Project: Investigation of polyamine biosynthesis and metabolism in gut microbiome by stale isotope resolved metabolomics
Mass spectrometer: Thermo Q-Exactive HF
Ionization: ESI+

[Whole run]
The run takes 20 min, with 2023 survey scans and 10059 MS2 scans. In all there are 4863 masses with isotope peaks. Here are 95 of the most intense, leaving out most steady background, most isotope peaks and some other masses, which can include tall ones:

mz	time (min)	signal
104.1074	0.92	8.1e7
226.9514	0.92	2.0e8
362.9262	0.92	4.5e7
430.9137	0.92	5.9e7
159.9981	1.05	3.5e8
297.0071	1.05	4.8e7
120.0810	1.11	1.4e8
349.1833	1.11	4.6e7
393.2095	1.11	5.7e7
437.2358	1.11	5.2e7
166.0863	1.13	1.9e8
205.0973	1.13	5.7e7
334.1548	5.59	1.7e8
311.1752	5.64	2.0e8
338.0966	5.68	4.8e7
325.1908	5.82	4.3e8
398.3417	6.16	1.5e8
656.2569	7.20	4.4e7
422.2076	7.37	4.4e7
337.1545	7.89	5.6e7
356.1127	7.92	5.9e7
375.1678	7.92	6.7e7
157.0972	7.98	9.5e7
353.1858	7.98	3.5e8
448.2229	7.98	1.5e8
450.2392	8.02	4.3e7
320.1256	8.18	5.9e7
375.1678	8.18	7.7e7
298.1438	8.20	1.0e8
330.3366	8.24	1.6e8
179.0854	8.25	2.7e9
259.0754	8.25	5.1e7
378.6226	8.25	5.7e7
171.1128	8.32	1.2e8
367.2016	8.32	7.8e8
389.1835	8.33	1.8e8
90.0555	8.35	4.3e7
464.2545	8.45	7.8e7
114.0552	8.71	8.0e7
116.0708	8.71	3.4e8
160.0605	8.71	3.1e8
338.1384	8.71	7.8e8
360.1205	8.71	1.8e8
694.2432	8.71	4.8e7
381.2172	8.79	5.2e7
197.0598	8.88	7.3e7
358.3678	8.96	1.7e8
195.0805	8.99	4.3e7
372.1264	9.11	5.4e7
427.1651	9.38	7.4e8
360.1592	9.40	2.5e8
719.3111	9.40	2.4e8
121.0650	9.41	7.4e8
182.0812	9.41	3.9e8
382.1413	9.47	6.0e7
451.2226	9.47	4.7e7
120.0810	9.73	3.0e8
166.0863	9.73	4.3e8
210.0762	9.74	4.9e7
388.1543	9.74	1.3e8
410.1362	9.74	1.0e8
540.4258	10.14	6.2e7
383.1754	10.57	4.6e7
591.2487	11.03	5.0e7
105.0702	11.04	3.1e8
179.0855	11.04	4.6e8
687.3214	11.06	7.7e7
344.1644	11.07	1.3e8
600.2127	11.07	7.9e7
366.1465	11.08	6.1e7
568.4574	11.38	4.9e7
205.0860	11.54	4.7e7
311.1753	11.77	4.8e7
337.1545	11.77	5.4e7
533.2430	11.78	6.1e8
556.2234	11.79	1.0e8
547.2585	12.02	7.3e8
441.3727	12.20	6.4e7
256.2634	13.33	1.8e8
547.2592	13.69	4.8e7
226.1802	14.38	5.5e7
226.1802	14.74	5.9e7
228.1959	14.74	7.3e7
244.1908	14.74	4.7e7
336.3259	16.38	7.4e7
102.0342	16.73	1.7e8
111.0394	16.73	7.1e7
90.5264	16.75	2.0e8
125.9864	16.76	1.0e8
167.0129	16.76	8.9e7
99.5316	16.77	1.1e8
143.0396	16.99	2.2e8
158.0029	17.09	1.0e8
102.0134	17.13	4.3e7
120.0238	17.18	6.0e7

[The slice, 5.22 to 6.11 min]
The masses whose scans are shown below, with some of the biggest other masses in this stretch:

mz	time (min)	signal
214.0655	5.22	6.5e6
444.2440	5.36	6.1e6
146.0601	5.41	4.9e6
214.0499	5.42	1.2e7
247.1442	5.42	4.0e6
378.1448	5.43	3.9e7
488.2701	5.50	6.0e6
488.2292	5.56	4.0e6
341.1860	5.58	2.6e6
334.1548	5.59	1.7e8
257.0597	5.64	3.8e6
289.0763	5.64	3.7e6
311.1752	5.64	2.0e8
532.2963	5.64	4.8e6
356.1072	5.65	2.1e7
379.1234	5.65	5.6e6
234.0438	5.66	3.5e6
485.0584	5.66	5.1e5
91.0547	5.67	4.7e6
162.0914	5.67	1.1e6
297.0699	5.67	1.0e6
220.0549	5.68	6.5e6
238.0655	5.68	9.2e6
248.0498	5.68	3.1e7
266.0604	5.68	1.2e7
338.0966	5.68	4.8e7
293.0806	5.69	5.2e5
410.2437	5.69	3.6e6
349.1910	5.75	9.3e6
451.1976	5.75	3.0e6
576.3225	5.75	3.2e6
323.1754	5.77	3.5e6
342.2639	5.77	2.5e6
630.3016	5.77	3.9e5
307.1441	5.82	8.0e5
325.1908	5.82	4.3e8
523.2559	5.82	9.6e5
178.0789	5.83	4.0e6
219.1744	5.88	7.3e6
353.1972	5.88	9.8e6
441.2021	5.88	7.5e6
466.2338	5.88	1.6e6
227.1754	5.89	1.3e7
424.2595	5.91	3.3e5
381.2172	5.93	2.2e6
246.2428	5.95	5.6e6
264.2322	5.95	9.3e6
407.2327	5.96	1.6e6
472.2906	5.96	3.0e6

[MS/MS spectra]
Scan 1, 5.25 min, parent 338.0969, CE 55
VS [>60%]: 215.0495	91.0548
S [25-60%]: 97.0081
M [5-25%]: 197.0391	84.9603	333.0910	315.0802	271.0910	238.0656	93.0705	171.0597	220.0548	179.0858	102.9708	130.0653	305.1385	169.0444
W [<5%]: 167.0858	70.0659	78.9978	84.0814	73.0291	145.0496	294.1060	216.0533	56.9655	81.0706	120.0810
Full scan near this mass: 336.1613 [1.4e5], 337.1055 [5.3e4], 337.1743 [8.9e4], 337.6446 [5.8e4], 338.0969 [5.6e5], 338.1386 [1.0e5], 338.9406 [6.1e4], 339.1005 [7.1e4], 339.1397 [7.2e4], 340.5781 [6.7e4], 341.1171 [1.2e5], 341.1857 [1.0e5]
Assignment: Level 4: C15H16FN3O3S | [M+H]+.
Fragment ions: 70.0659 C4H8N+; 97.0081 C5H2FO+; 130.0653 C9H8N+; 215.0495 C8H11N2O3S+; 220.0548 C10H10N3OS+; 271.0910 C15H15N2OS+

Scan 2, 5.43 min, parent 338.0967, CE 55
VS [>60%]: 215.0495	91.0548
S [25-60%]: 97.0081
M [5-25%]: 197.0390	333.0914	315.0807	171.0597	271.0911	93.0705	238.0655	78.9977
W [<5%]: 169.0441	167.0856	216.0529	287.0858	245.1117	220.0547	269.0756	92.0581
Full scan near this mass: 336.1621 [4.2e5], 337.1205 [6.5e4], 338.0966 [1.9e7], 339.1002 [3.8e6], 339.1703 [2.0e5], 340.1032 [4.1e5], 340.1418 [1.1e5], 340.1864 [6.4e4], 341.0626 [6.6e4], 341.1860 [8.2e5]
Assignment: Best formula C15H16FN3O3S as [M+H]+; not identified further.
Fragment ions: 97.0081 C5H2FO+; 215.0495 C8H11N2O3S+; 238.0655 C10H12N3O2S+; 271.0911 C15H15N2OS+

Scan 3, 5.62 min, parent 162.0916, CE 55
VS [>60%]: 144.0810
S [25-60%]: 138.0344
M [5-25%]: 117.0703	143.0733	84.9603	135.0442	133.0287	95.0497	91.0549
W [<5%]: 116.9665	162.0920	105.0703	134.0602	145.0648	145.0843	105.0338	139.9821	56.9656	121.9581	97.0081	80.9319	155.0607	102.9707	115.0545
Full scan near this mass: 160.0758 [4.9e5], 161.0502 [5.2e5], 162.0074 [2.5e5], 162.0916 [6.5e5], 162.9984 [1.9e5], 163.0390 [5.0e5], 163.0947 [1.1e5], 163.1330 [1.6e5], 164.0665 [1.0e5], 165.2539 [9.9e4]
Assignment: Likely formula C10H11NO ([M+H]+, ion C10H12NO+). Confidence 0.98.
Fragment ions: 91.0549 C7H7+; 95.0497 C6H7O+; 117.0703 C9H9+; 144.0810 C10H10N+; 162.0920 C10H12NO+ precursor
Possible structures for C10H11NO [M+H]+ (probability): Indole-3-ethanol, OCCc1c[nH]c2ccccc12, p=10%; Dereplicator Identification - Pediculine, CC1C=C(CO)c2ccncc21, p=6%; none of these, p=84%

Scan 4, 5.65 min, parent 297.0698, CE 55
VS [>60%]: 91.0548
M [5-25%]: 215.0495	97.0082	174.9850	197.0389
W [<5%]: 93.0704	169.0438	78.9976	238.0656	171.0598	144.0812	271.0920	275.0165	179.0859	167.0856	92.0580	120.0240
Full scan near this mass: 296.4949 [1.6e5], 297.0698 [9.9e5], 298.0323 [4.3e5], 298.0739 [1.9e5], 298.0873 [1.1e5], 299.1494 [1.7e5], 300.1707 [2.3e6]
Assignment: Low-mass fragments fit 91.0548 C7H7+. Possible markers: 91.0548 (benzyl or tropylium). Formula candidates: C16H13N2O2S+, score 0.19. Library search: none.

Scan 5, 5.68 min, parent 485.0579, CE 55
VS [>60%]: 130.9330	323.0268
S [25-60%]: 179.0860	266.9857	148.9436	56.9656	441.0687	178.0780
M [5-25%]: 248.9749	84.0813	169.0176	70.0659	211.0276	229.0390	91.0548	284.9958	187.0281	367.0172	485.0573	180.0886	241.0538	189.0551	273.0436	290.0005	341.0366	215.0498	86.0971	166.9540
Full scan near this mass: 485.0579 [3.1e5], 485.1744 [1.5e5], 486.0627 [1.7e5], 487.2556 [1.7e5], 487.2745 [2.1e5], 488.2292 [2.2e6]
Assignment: Losses from the precursor: CO2 to 441.0687. Low-mass fragments fit 91.0548 C7H7+, 86.0971 C5H12N+, 84.0813 C5H10N+, 70.0659 C4H8N+. Possible markers: 91.0548 (benzyl or tropylium), 84.0813 (lysine or pipecolate immonium), 70.0659 (proline immonium). No confident formula. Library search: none.

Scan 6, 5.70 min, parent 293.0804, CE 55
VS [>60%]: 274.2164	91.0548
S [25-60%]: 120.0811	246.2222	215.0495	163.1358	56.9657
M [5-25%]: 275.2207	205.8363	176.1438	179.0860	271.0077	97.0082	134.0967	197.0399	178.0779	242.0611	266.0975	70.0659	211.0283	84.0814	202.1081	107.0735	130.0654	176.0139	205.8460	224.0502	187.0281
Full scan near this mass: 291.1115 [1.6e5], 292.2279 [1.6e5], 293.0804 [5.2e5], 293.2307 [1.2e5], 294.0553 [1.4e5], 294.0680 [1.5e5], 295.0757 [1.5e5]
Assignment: Low-mass fragments fit 134.0967 C9H12N+, 130.0654 C9H8N+, 120.0811 C8H10N+, 91.0548 C7H7+, 84.0814 C5H10N+. Possible markers: 120.0811 (phenylalanine immonium), 91.0548 (benzyl or tropylium). No confident formula. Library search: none.

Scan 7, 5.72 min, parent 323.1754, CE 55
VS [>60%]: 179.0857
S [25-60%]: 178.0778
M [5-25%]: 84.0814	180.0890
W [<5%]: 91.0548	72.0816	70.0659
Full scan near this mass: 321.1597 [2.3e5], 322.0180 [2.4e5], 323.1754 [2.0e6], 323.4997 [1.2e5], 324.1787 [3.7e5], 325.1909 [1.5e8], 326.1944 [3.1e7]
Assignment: Tentative composition C20H23N2O2+. This ion alone may not settle the call. Confidence 0.90.
Fragment ions: 84.0814 C5H10N+; 178.0778 C14H10+•; 179.0857 C14H11+

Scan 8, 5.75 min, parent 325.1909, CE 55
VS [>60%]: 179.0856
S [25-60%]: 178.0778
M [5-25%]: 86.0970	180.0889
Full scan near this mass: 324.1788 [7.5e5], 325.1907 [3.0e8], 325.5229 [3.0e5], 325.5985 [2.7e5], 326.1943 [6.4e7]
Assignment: Composition C20H25N2O2+; not identified further. Confidence 1.00.
Fragment ions: 86.0970 C5H12N+; 178.0778 C14H10+•; 179.0856 C14H11+

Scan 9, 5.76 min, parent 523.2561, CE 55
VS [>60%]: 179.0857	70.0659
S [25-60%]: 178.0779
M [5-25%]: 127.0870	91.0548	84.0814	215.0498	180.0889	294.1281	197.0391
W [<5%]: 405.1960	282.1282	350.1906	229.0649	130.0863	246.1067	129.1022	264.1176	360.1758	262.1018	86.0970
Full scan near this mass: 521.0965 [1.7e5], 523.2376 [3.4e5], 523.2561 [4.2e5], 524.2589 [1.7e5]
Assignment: Likely formula C28H34N4O6 ([M+H]+, ion C28H35N4O6+). Confidence 0.89.
Fragment ions: 70.0659 C4H8N+; 84.0814 C5H10N+; 91.0548 C7H7+; 127.0870 C6H11N2O+; 178.0779 C14H10+•; 179.0857 C14H11+; 282.1282 C21H16N+; 350.1906 C26H24N+
Possible structures for C28H34N4O6 [M+H]+ (probability): NCCCCC(NC(=O)C1CCCN1C(=O)CNC(=O)OCC1c2ccccc2-c2ccccc21)C(=O)O, p=49%; none of these, p=51%

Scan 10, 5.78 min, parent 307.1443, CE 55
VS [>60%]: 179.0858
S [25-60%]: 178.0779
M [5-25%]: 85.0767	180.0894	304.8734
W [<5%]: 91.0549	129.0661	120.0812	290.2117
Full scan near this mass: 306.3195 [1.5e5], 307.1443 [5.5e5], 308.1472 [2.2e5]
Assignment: Likely formula C19H18N2O2 ([M+H]+, ion C19H19N2O2+). Confidence 0.71.
Fragment ions: 85.0767 C4H9N2+; 178.0779 C14H10+•; 179.0858 C14H11+
Possible structures for C19H18N2O2 [M+H]+ (probability): 9H-fluoren-9-ylmethyl N-(2-cyanoethyl)-N-methylcarbamate, CN(CCC#N)C(=O)OCC1c2ccccc2-c2ccccc21, p=11%; N#CCCCNC(=O)OCC1c2ccccc2-c2ccccc21 (in silico), p=4%; none of these, p=85%

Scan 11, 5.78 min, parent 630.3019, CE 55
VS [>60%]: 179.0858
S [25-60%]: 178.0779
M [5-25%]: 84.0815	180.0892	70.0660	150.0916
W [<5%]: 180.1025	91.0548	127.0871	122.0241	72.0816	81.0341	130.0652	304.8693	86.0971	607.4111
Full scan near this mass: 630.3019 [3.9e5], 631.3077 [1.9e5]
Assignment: Low-mass fragments fit 150.0916 C9H12NO+, 84.0815 C5H10N+. Formula candidates: C32H44N3O10+, score 0.12. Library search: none.

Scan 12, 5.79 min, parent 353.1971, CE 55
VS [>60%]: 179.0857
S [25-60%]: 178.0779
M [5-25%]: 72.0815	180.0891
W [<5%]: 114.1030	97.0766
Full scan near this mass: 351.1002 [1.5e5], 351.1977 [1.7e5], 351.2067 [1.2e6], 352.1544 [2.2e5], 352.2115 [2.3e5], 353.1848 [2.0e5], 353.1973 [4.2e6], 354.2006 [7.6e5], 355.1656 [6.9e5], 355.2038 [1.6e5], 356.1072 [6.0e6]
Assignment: Likely formula C20H24N4O2 ([M+H]+, ion C20H25N4O2+). Confidence 0.91.
Fragment ions: 72.0815 C4H10N+; 178.0779 C14H10+•; 179.0857 C14H11+
Possible structures for C20H24N4O2 [M+H]+ (probability): N=C(N)NCCCCNC(=O)OCC1c2ccccc2-c2ccccc21 (in silico), p=22%; none of these, p=78%

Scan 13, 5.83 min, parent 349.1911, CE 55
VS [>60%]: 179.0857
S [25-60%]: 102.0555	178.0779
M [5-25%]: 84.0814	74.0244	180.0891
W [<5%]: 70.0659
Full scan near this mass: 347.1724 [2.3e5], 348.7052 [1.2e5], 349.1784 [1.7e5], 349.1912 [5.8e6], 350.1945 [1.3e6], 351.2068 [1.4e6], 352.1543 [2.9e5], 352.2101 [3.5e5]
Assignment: Tentative composition C22H25N2O2+. This ion alone may not settle the call. Confidence 0.83.
Fragment ions: 74.0244 C2H4NO2+; 84.0814 C5H10N+; 102.0555 C4H8NO2+; 178.0779 C14H10+•; 179.0857 C14H11+

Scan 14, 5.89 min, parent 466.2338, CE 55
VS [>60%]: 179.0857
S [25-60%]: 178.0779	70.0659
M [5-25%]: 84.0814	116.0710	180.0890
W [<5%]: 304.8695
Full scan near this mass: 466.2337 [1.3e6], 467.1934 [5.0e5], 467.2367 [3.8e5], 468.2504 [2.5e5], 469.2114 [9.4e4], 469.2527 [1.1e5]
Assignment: Composition C26H32N3O5+; not identified further. Confidence 0.97.
Fragment ions: 70.0659 C4H8N+; 84.0814 C5H10N+; 116.0710 C5H10NO2+; 178.0779 C14H10+•; 179.0857 C14H11+

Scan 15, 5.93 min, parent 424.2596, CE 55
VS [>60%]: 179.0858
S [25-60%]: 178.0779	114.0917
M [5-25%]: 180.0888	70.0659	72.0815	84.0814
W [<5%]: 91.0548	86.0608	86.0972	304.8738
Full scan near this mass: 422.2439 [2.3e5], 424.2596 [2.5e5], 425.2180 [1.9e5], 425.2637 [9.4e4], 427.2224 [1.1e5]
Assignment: Formula C25H33N3O3 ([M+H]+), rings plus double bonds: 11. No structure assigned.
Fragment ions: 70.0659 C4H8N+; 72.0815 C4H10N+; 84.0814 C5H10N+; 91.0548 C7H7+; 114.0917 C6H12NO+; 178.0779 C14H10+•; 179.0858 C14H11+

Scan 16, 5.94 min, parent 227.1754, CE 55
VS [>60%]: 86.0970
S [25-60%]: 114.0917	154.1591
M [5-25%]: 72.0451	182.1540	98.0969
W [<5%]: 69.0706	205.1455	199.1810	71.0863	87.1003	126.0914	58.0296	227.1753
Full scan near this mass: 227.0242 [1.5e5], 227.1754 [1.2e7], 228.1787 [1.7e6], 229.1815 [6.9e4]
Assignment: Composition C12H23N2O2+; not identified further. Confidence 1.00.
Fragment ions: 69.0706 C5H9+; 72.0451 C3H6NO+; 86.0970 C5H12N+; 98.0969 C6H12N+; 114.0917 C6H12NO+; 154.1591 C10H20N+; 182.1540 C11H20NO+; 227.1753 C12H23N2O2+ precursor

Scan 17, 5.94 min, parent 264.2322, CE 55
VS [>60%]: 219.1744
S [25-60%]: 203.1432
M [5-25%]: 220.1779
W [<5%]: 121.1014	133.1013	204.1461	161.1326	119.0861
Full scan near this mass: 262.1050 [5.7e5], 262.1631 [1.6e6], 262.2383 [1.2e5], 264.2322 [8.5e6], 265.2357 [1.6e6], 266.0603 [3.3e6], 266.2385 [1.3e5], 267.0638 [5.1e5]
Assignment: Composition C17H30NO+; not identified further. Confidence 1.00.
Fragment ions: 219.1744 C15H23O+

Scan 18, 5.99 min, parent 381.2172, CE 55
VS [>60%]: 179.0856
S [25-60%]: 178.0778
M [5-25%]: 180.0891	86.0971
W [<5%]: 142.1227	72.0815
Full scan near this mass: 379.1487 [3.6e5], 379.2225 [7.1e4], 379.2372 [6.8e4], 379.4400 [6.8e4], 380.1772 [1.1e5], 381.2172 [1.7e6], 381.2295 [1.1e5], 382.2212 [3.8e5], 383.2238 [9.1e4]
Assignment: Likely formula C23H28N2O3 ([M+H]+, ion C23H29N2O3+). Confidence 0.93.
Fragment ions: 86.0971 C5H12N+; 142.1227 C8H16NO+; 178.0778 C14H10+•; 179.0856 C14H11+
Possible structures for C23H28N2O3 [M+H]+ (probability): CCC(=O)NCCCCCNC(=O)OCC1c2ccccc2-c2ccccc21 (in silico), p=21%; none of these, p=79%

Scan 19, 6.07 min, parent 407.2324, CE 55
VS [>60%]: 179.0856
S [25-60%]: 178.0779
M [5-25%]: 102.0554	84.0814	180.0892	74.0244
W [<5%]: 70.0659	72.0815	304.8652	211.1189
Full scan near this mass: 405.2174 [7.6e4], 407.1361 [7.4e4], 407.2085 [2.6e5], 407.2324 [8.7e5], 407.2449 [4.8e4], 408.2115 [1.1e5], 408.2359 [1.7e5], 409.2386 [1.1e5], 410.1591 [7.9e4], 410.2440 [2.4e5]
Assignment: Low-mass fragments fit 102.0554 C4H8NO2+, 84.0814 C5H10N+, 74.0244 C2H4NO2+. Formula candidates: C17H35N4O5S+, score 0.19. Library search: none.

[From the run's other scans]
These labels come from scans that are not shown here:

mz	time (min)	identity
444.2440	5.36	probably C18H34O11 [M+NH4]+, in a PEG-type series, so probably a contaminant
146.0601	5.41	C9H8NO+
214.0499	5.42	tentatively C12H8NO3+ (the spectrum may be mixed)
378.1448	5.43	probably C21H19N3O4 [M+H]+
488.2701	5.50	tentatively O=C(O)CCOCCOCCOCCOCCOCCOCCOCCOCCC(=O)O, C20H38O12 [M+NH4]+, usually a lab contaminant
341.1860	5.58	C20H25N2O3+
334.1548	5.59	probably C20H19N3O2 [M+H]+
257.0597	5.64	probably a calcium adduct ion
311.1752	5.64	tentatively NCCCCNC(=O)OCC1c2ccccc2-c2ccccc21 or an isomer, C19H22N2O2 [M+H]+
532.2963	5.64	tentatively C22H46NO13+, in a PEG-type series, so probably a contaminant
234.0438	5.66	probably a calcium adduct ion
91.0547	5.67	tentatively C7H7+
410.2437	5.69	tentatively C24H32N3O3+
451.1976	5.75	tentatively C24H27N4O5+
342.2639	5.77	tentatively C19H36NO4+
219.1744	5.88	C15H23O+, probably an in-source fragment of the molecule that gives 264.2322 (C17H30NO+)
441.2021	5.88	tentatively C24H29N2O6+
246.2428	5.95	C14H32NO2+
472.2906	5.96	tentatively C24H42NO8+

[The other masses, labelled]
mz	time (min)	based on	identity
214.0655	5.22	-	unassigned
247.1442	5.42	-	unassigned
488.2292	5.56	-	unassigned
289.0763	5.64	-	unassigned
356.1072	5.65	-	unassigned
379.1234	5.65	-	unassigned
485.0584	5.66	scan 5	unassigned
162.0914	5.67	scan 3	probably C10H11NO [M+H]+
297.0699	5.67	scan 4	unassigned
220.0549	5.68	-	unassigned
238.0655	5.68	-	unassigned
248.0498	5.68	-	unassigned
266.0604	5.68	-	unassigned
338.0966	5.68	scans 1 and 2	probably C15H16FN3O3S [M+H]+
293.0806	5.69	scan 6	unassigned
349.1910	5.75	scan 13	tentatively C22H25N2O2+
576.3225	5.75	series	probably a PEG-type polymer or detergent, one of a series 44.026 Da apart in neutral mass
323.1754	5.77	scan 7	tentatively C20H23N2O2+
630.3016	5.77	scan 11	unassigned
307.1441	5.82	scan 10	probably C19H18N2O2 [M+H]+
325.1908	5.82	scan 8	C20H25N2O2+
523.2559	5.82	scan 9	probably C28H34N4O6 [M+H]+
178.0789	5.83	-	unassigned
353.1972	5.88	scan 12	probably C20H24N4O2 [M+H]+
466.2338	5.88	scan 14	C26H32N3O5+
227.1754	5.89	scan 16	C12H23N2O2+
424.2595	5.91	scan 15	probably C25H33N3O3 [M+H]+
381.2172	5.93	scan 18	probably C23H28N2O3 [M+H]+
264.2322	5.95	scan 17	C17H30NO+
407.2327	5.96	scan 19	unassigned